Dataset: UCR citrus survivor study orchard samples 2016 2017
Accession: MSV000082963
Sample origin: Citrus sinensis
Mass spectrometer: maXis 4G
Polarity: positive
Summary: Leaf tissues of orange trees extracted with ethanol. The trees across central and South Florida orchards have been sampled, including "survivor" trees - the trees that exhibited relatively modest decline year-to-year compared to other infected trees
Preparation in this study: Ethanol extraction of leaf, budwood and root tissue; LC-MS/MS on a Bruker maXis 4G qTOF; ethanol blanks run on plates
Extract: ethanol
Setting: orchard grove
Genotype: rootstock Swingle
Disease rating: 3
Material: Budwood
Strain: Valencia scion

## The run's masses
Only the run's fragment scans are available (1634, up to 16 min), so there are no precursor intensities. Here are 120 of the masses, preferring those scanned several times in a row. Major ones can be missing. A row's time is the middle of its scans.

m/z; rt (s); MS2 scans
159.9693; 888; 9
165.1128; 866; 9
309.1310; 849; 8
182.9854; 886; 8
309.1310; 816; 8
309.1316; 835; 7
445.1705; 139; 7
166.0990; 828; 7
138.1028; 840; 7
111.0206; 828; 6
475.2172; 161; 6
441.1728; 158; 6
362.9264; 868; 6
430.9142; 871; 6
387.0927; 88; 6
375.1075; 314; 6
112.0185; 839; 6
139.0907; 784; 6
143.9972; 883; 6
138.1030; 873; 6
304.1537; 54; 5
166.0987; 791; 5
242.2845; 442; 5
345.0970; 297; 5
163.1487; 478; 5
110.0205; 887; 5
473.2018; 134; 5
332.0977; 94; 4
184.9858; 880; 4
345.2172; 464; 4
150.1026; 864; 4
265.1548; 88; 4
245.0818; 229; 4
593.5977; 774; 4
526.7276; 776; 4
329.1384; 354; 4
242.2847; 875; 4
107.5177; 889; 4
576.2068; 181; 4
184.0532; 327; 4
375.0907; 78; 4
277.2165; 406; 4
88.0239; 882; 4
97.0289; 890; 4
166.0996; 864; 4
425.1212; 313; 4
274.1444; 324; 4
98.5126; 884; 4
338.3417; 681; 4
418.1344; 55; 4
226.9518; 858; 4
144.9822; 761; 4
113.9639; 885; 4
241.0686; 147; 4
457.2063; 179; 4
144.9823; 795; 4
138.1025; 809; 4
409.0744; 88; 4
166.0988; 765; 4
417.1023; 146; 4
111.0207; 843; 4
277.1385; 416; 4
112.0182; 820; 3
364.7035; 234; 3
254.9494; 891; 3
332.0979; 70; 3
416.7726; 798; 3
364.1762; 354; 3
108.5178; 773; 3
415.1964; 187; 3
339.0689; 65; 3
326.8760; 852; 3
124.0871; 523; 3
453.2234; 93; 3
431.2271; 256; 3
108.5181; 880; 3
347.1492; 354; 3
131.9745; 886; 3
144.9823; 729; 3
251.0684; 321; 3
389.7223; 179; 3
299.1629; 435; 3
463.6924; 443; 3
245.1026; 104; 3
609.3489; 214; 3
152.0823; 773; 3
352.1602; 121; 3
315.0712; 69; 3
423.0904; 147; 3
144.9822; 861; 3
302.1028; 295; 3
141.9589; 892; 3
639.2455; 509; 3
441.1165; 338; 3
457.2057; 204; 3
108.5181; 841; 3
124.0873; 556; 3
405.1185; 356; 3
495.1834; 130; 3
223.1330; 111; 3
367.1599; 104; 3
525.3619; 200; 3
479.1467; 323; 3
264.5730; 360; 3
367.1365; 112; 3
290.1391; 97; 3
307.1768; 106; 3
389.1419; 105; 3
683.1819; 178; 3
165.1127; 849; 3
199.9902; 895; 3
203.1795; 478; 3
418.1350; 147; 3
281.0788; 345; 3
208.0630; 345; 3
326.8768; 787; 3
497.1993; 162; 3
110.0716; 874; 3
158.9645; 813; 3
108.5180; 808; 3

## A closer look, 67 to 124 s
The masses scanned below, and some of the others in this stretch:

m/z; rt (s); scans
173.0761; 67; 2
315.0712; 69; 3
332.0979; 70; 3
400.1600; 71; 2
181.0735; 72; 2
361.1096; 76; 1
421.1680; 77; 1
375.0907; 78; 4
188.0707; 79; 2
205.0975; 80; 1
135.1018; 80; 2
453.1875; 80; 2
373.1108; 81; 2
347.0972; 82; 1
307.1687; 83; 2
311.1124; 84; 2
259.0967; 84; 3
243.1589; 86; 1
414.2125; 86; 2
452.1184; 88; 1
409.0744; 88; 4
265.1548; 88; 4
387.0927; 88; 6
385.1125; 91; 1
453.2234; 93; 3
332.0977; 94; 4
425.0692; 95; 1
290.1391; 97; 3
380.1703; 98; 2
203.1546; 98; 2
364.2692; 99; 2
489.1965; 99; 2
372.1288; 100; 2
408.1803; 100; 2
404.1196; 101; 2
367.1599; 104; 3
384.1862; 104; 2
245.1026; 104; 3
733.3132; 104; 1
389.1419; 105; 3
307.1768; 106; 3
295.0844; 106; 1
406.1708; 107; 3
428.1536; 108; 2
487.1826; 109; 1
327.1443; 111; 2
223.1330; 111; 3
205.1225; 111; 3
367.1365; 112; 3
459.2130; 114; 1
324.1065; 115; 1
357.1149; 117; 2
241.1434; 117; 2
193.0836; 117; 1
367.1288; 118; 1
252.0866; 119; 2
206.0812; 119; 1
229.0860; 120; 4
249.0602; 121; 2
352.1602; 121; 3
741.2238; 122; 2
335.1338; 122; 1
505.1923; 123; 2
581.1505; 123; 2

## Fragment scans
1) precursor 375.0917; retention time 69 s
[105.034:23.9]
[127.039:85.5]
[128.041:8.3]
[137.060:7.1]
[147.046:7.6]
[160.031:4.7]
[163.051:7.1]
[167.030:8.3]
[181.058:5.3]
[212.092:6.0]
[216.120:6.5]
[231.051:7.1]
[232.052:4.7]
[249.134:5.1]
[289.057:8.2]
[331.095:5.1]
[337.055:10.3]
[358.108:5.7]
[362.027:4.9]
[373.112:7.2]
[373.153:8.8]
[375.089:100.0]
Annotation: C15H19O11+; most likely C15H18O11 as [M+H]+. No structure assigned. A better scan would help confirm this.
Peak assignments: 375.089 precursor | 289.057 C11H13O9+ loss of C4H6O2 | 231.051 C9H11O7+ | 137.060 C8H9O2+ | 127.039 C6H7O3+ | 105.034 C7H5O+

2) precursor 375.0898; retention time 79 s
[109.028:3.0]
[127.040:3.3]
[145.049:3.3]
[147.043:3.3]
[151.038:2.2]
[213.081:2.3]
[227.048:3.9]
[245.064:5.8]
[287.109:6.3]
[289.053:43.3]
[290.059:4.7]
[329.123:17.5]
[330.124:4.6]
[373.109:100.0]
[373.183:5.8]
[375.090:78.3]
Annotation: C13H20NaO11+; most likely C13H20O11 as [M+Na]+. No structure assigned.

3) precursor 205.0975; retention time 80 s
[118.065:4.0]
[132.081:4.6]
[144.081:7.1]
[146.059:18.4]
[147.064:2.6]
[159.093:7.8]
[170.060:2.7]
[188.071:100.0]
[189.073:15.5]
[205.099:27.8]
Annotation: [M+H]+ of Tryptophan (C11H12N2O2); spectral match. [nH]1cc(CC(N)C(=O)O)c2ccccc12 Alternative with the same formula: O=C(O)CNCc1c[nH]c2ccccc12.
Peak assignments: 205.099 precursor | 188.071 C11H10NO2+ loss of NH3 | 170.060 C11H8NO+ loss of H2O + NH3 | 159.093 C10H11N2+ loss of CH2O2 | 146.059 C9H8NO+ loss of C2H5NO | 144.081 C10H10N+ loss of CH3NO2 | 132.081 C9H10N+ loss of C2H3NO2 | 118.065 C8H8N+ loss of C3H5NO2

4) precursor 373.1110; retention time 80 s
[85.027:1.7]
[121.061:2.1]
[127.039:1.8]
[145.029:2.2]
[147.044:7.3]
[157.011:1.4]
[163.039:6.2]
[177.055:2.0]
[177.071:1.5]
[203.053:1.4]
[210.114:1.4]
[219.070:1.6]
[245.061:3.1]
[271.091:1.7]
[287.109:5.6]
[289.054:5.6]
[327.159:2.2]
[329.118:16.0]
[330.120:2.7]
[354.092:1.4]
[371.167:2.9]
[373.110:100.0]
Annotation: Best ion formula, uncertain: C14H22NaO10+.
Peak assignments: 373.110 precursor | 329.118 C13H22NaO8+ loss of CO2 | 287.109 C11H20NaO7+ loss of C3H2O3 | 245.061 C8H14NaO7+ | 203.053 C6H12NaO6+ | 177.071 C14H9+ | 177.055 C10H9O3+ | 163.039 C9H7O3+ | 157.011 C4H6NaO5+ | 147.044 C9H7O2+ | 145.029 C9H5O2+ | 127.039 C6H7O3+ | 121.061 C6H10NaO+

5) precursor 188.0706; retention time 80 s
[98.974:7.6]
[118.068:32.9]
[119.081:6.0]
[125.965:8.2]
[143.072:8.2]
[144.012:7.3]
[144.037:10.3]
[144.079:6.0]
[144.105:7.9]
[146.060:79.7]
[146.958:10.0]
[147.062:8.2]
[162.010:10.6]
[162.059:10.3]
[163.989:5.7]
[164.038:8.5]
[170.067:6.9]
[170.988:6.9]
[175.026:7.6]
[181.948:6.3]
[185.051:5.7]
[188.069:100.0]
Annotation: Comes out with scan 3, and together they fit one molecule, C11H12N2O2, as [M+H]+ there and [M+H-NH3]+ here. That would make the ion C11H10NO2+.

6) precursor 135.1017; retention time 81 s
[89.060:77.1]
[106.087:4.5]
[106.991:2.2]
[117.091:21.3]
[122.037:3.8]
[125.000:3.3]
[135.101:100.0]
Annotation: C6H15O3+; most likely C6H14O3 as [M+H]+. No structure assigned.
Chance of each structure for C6H14O3 [M+H]+: 2-(2-Ethoxyethoxy)ethanol, CCOCCOCCO, p=40% | something else, p=60%
Peak assignments: 135.101 precursor | 117.091 C6H13O2+ loss of H2O | 89.060 C4H9O2+ loss of C2H6O

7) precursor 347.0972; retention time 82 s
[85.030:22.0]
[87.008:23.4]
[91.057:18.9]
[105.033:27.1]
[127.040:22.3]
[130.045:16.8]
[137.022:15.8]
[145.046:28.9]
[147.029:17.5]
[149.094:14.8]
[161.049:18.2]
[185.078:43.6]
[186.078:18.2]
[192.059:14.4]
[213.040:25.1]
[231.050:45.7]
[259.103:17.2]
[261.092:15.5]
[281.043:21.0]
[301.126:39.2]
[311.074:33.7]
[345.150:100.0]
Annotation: Neutral losses: 2 H2O to 311.074. By mass alone: 87.008 C3H3O3+, 85.030 C4H5O2+.

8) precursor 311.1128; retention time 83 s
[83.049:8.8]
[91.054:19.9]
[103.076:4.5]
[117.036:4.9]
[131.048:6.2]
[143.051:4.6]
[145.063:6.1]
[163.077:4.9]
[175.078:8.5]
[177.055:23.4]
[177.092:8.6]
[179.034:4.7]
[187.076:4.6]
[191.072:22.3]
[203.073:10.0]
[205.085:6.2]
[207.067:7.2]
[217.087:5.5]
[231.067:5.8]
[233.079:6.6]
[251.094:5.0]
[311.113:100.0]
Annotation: Best ion formula, uncertain: C15H19O7+.
Chance of each structure for C15H18O7 [M+H]+: COCC12C3C4OC1(CC(C)=O)C2(C(=O)OC)C43C(=O)OC, p=14% | COC(=O)C1=COC(OC(C)=O)C2C(COC(C)=O)=CCC12, p=4% | COc1cc(C=CC(=O)C2OC(CO)C(O)C2O)ccc1O, p=3% | something else, p=79%
Peak assignments: 311.113 precursor | 233.079 C13H13O4+ loss of C2H6O3 | 217.087 C13H13O3+ loss of C2H6O4 | 205.085 C12H13O3+ | 191.072 C11H11O3+ | 187.076 C12H11O2+ | 179.034 C9H7O4+ | 177.092 C11H13O2+ | 177.055 C10H9O3+ | 131.048 C9H7O+ | 103.076 C5H11O2+ | 91.054 C7H7+ | 83.049 C5H7O+

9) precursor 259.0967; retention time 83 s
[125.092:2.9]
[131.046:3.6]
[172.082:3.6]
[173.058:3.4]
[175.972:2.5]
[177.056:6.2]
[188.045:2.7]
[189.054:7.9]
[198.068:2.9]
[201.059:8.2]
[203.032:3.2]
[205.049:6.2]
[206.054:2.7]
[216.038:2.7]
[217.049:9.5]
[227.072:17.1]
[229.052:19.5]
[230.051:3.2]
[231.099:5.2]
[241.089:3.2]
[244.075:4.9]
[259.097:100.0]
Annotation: Ion formula C15H15O4+; adduct and structure open. May be an in-source fragment.

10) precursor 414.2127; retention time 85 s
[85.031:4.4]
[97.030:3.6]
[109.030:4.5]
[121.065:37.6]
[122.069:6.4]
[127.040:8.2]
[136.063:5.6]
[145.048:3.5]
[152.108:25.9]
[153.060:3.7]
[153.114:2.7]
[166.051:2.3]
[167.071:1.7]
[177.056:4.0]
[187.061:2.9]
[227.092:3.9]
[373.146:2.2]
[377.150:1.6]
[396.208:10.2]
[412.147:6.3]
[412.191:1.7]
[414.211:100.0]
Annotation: By mass alone: 152.108 C9H14NO+, 97.030 C5H5O2+.

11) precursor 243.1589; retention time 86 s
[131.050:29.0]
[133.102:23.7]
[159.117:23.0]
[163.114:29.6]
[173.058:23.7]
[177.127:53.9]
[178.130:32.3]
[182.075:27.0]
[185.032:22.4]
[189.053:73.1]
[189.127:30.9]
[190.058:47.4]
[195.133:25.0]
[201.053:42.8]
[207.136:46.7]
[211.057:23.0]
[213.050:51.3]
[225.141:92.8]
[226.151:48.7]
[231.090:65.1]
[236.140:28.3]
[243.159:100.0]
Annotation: Neutral losses: 2 H2O to 207.136, 3 H2O to 189.127.

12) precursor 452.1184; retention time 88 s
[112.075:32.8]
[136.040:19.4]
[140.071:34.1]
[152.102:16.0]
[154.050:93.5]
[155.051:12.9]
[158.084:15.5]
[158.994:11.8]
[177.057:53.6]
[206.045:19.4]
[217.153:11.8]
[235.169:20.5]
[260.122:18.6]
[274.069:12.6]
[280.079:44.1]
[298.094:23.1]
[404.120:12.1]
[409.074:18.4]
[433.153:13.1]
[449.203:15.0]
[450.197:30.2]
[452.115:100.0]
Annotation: C20H22NO11+; most likely C20H21NO11 as [M+H]+. No structure assigned. A better scan would help confirm this.
Peak assignments: 452.115 precursor | 409.074 C18H17O11+ loss of C2H5N | 298.094 C13H16NO7+ | 274.069 C14H12NO5+ | 206.045 C10H8NO4+ | 154.050 C7H8NO3+ | 140.071 C7H10NO2+ | 136.040 C7H6NO2+ | 112.075 C6H10NO+

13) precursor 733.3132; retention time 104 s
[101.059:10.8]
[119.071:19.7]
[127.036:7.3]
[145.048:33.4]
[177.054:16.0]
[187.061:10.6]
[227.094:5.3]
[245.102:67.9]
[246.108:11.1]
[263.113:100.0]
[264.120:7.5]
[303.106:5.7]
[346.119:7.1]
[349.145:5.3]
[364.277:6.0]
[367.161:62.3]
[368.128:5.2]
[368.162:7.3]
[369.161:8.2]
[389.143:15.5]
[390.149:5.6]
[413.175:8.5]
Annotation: C30H53O20+; most likely C15H26O10 as [2M+H]+. No structure assigned. Another ion of the same compound would help confirm this.
Peak assignments: 389.143 C17H25O10+ | 369.161 C29H21+ | 367.161 C15H27O10+ | 349.145 C22H21O4+ | 303.106 C13H19O8+ | 263.113 C11H19O7+ | 245.102 C11H17O6+ | 187.061 C8H11O5+ | 177.054 C10H9O3+ | 119.071 C5H11O3+ | 101.059 C5H9O2+

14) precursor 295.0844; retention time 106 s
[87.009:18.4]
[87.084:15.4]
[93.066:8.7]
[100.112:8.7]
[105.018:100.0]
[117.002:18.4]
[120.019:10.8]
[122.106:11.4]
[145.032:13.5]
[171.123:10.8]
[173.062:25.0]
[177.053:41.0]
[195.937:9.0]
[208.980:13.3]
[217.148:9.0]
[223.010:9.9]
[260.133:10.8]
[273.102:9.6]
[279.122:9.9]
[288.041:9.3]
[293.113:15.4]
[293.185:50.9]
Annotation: By mass alone: 105.018 C3H5O4+, 87.009 C3H3O3+.

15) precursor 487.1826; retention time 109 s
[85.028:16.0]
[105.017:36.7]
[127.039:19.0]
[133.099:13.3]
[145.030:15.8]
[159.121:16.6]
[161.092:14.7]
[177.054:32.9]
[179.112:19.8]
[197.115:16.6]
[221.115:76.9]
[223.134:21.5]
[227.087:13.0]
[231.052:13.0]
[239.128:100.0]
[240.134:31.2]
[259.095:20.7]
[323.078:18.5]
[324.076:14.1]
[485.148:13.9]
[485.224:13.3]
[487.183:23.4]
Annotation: Best ion formula, uncertain: C22H31O12+.
Peak assignments: 487.183 precursor | 323.078 C15H15O8+ | 259.095 C15H15O4+ | 239.128 C13H19O4+ | 227.087 C18H11+ | 223.134 C13H19O3+ | 221.115 C13H17O3+ | 197.115 C11H17O3+ | 177.054 C10H9O3+ | 127.039 C6H7O3+ | 105.017 C3H5O4+ | 85.028 C4H5O2+

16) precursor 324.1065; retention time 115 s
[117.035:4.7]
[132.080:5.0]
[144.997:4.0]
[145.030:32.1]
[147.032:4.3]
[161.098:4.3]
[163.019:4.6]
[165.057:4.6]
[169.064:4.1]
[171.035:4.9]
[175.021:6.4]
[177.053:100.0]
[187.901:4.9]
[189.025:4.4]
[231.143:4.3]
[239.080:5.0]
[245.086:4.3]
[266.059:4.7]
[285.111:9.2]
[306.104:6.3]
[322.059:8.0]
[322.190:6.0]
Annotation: Best ion formula, uncertain: C15H18NO7+. A better scan would help confirm this.
Peak assignments: 177.053 C10H9O3+ | 169.064 C12H9O+ | 132.080 C9H10N+

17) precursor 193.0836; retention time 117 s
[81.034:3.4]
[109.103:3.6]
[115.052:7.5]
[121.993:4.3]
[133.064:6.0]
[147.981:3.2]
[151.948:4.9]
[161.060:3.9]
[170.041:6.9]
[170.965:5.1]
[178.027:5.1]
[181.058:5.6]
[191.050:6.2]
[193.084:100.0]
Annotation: Best ion formula, uncertain: C9H14NaO3+. A better scan would help confirm this.

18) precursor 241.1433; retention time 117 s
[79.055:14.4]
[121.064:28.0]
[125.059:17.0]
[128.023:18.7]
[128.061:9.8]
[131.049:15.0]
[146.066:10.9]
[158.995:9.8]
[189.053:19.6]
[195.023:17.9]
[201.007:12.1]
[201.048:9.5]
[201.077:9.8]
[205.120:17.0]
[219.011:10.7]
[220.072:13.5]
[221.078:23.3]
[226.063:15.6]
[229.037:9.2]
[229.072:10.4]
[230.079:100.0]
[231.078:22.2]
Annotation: Best ion formula, uncertain: C13H21O4+. Another ion of the same compound would help confirm this. Some main peaks are unassigned, so the spectrum may be mixed.

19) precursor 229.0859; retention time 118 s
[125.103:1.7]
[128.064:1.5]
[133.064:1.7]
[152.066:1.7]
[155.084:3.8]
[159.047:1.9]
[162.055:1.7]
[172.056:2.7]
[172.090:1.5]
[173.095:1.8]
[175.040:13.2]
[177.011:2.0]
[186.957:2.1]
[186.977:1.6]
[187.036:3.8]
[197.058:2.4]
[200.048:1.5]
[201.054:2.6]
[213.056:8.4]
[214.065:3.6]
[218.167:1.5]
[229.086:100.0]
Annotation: Ion formula C14H13O3+; adduct and structure open.

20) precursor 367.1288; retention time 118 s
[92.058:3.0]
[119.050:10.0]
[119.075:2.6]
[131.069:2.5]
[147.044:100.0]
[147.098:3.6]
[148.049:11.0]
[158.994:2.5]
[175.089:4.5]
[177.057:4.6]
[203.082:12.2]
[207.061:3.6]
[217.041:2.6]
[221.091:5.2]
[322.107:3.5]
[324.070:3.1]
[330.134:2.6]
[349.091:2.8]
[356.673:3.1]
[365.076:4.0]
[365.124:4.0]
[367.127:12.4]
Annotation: C20H19N2O5+; most likely C20H18N2O5 as [M+H]+. No structure assigned. A better scan would help confirm this.
Chance of each structure for C20H18N2O5 [M+H]+: O=C(O)C1CC2(O)c3ccccc3NC2N1C(=O)C=Cc1ccc(O)cc1 (in silico), p=8% | O=C(C=Cc1ccc(O)cc1)NC(Cc1c[nH]c2ccc(O)cc12)C(=O)O, p=7% | something else, p=85%
Peak assignments: 221.091 C11H13N2O3+ | 203.082 C11H11N2O2+ | 147.044 C9H7O2+ | 119.050 C8H7O+

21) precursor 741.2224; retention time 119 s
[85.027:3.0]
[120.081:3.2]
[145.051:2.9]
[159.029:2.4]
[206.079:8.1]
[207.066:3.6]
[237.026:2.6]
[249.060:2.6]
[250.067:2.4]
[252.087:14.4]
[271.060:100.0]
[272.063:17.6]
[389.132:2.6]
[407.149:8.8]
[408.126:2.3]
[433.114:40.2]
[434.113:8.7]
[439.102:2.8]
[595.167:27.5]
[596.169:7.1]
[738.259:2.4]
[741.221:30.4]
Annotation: C33H41O19+; most likely C33H40O19 as [M+H]+. No structure assigned.
Peak assignments: 741.221 precursor | 595.167 C27H31O15+ | 433.114 C21H21O10+ | 407.149 C24H23O6+ | 271.060 C15H11O5+

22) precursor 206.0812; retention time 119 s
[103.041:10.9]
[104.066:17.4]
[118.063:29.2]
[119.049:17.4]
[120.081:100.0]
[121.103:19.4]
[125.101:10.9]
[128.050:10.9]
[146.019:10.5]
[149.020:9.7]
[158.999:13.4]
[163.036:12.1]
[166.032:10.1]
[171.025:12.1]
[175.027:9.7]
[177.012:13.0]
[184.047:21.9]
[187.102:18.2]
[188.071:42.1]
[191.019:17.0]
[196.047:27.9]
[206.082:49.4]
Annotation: Best ion formula, uncertain: C11H12NO3+. May be an in-source fragment.
Peak assignments: 206.082 precursor | 188.071 C11H10NO2+ loss of H2O | 128.050 C9H6N+ loss of C2H6O3 | 120.081 C8H10N+ loss of C3H2O3 | 119.049 C8H7O+ loss of C3H5NO2 | 118.063 C8H8N+ loss of C3H4O3

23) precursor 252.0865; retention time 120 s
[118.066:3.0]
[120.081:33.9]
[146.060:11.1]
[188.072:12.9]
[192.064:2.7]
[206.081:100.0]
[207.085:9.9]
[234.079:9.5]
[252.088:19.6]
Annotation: [M+H]+ of C12H13NO5, probably n-carboxyacetyl-d-phenylalanine, O=C(O)CC(=O)NC(Cc1ccccc1)C(=O)O.
Chance of each structure for C12H13NO5 [M+H]+: n-carboxyacetyl-d-phenylalanine, O=C(O)CC(=O)NC(Cc1ccccc1)C(=O)O, p=74% | something else, p=26%
Peak assignments: 252.088 precursor | 206.081 C11H12NO3+ loss of CH2O2 | 188.072 C11H10NO2+ loss of CH2O2 + H2O | 146.060 C9H8NO+ | 120.081 C8H10N+ phenylalanine immonium

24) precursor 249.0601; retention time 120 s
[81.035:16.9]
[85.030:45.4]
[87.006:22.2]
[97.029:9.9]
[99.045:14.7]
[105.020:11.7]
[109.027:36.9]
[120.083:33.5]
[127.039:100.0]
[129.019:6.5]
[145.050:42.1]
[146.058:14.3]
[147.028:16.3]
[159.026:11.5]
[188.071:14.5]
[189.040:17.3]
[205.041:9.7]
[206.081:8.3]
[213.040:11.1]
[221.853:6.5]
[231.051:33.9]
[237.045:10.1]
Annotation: Best ion formula, uncertain: C9H13O8+. May be an in-source fragment.
Peak assignments: 231.051 C9H11O7+ loss of H2O | 213.040 C9H9O6+ loss of 2 H2O | 189.040 C7H9O6+ loss of C2H4O2 | 147.028 C5H7O5+ | 145.050 C6H9O4+ | 129.019 C5H5O4+ | 127.039 C6H7O3+ | 109.027 C6H5O2+ | 99.045 C5H7O2+ | 97.029 C5H5O2+ | 87.006 C3H3O3+ | 81.035 C5H5O+

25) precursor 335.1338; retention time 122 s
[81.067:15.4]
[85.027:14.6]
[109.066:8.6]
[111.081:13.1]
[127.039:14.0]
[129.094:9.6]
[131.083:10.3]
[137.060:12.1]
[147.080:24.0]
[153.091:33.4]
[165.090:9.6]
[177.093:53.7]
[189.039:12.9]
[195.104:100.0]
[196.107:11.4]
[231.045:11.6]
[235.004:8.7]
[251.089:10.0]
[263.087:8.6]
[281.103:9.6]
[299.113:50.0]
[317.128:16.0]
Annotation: Ion formula C14H23O9+; adduct and structure open. Another ion of the same compound would help confirm this. Some main peaks are unassigned, so the spectrum may be mixed.

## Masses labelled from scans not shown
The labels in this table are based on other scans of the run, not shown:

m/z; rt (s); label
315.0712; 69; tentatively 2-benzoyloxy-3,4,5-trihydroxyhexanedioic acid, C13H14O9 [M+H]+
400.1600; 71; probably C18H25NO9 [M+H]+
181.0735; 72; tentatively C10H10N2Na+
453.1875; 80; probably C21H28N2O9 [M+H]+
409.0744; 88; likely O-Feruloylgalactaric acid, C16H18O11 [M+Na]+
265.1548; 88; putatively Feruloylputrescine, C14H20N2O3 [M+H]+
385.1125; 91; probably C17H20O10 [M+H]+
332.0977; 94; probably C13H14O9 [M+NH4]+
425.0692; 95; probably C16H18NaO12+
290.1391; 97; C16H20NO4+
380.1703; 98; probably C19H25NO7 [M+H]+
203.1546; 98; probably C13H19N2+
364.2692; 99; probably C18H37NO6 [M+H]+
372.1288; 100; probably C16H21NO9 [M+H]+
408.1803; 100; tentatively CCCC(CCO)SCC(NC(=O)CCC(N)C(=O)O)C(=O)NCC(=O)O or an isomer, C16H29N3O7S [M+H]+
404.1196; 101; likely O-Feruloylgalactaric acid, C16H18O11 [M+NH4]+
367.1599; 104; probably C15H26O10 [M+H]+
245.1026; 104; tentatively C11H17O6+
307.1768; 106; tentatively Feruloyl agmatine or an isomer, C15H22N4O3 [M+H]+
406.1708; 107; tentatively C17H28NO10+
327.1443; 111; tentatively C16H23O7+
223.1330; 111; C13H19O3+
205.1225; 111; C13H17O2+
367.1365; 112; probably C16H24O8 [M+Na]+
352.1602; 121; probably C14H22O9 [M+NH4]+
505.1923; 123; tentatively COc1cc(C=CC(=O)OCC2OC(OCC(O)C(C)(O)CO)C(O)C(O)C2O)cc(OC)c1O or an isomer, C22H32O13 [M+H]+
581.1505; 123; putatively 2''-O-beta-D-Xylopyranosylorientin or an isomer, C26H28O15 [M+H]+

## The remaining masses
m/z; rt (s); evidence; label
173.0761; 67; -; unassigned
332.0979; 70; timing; probably [M+NH4]+ of the molecule that gives 315.0712 (C13H14O9)
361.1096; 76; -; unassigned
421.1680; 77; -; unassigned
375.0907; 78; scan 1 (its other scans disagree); probably C15H18O11 [M+H]+
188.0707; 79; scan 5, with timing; probably [M+H-NH3]+ of the molecule that gives 205.0975 (putatively Tryptophan or an isomer)
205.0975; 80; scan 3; putatively Tryptophan or an isomer, C11H12N2O2 [M+H]+
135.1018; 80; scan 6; probably C6H14O3 [M+H]+
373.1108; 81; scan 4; tentatively C14H22NaO10+
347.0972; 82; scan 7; unassigned
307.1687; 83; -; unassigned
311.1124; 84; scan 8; tentatively C15H19O7+
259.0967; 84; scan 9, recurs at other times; probably C15H15O4+ (perhaps background, or a peak's tail)
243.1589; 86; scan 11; unassigned
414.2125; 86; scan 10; unassigned
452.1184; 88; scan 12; probably C20H21NO11 [M+H]+
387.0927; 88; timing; probably [M+H]+ of the molecule that gives 409.0744 (likely O-Feruloylgalactaric acid)
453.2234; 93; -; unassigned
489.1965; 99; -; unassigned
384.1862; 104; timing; probably [M+NH4]+ of the molecule that gives 367.1599 (C15H26O10)
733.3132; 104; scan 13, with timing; probably [2M+H]+ of the molecule that gives 367.1599 (C15H26O10)
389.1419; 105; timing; probably [M+Na]+ of the molecule that gives 367.1599 (C15H26O10)
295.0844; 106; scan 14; unassigned
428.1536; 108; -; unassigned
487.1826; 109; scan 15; tentatively C22H31O12+
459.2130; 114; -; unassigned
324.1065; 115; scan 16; tentatively C15H18NO7+
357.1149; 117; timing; probably [M+Na]+ of the molecule that gives 352.1602 (C14H22O9)
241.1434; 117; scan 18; tentatively C13H21O4+ (the spectrum may be mixed)
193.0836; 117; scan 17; tentatively C9H14NaO3+
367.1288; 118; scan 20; probably C20H18N2O5 [M+H]+
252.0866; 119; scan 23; likely n-carboxyacetyl-d-phenylalanine, C12H13NO5 [M+H]+
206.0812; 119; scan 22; tentatively C11H12NO3+
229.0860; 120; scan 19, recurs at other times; probably C14H13O3+ (perhaps background, or a peak's tail)
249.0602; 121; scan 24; tentatively C9H13O8+
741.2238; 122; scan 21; probably C33H40O19 [M+H]+
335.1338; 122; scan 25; probably C14H23O9+ (the spectrum may be mixed)

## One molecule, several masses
- At 69 s, 2 masses probably come from one molecule, tentatively 2-benzoyloxy-3,4,5-trihydroxyhexanedioic acid (C13H14O9): 315.0712 [M+H]+ and 332.0979 [M+NH4]+.
- At 80 s, 2 masses probably come from one molecule, putatively Tryptophan or an isomer (C11H12N2O2): 205.0975 [M+H]+ and 188.0707 [M+H-NH3]+.
- At 88 s, 2 masses probably come from one molecule, likely O-Feruloylgalactaric acid (C16H18O11): 409.0744 [M+Na]+ and 387.0927 [M+H]+.
- At 104 s, 4 masses probably come from one molecule, C15H26O10: 367.1599 [M+H]+, 389.1419 [M+Na]+, 384.1862 [M+NH4]+ and 733.3132 [2M+H]+.
- At 121 s, 2 masses probably come from one molecule, C14H22O9: 352.1602 [M+NH4]+ and 357.1149 [M+Na]+.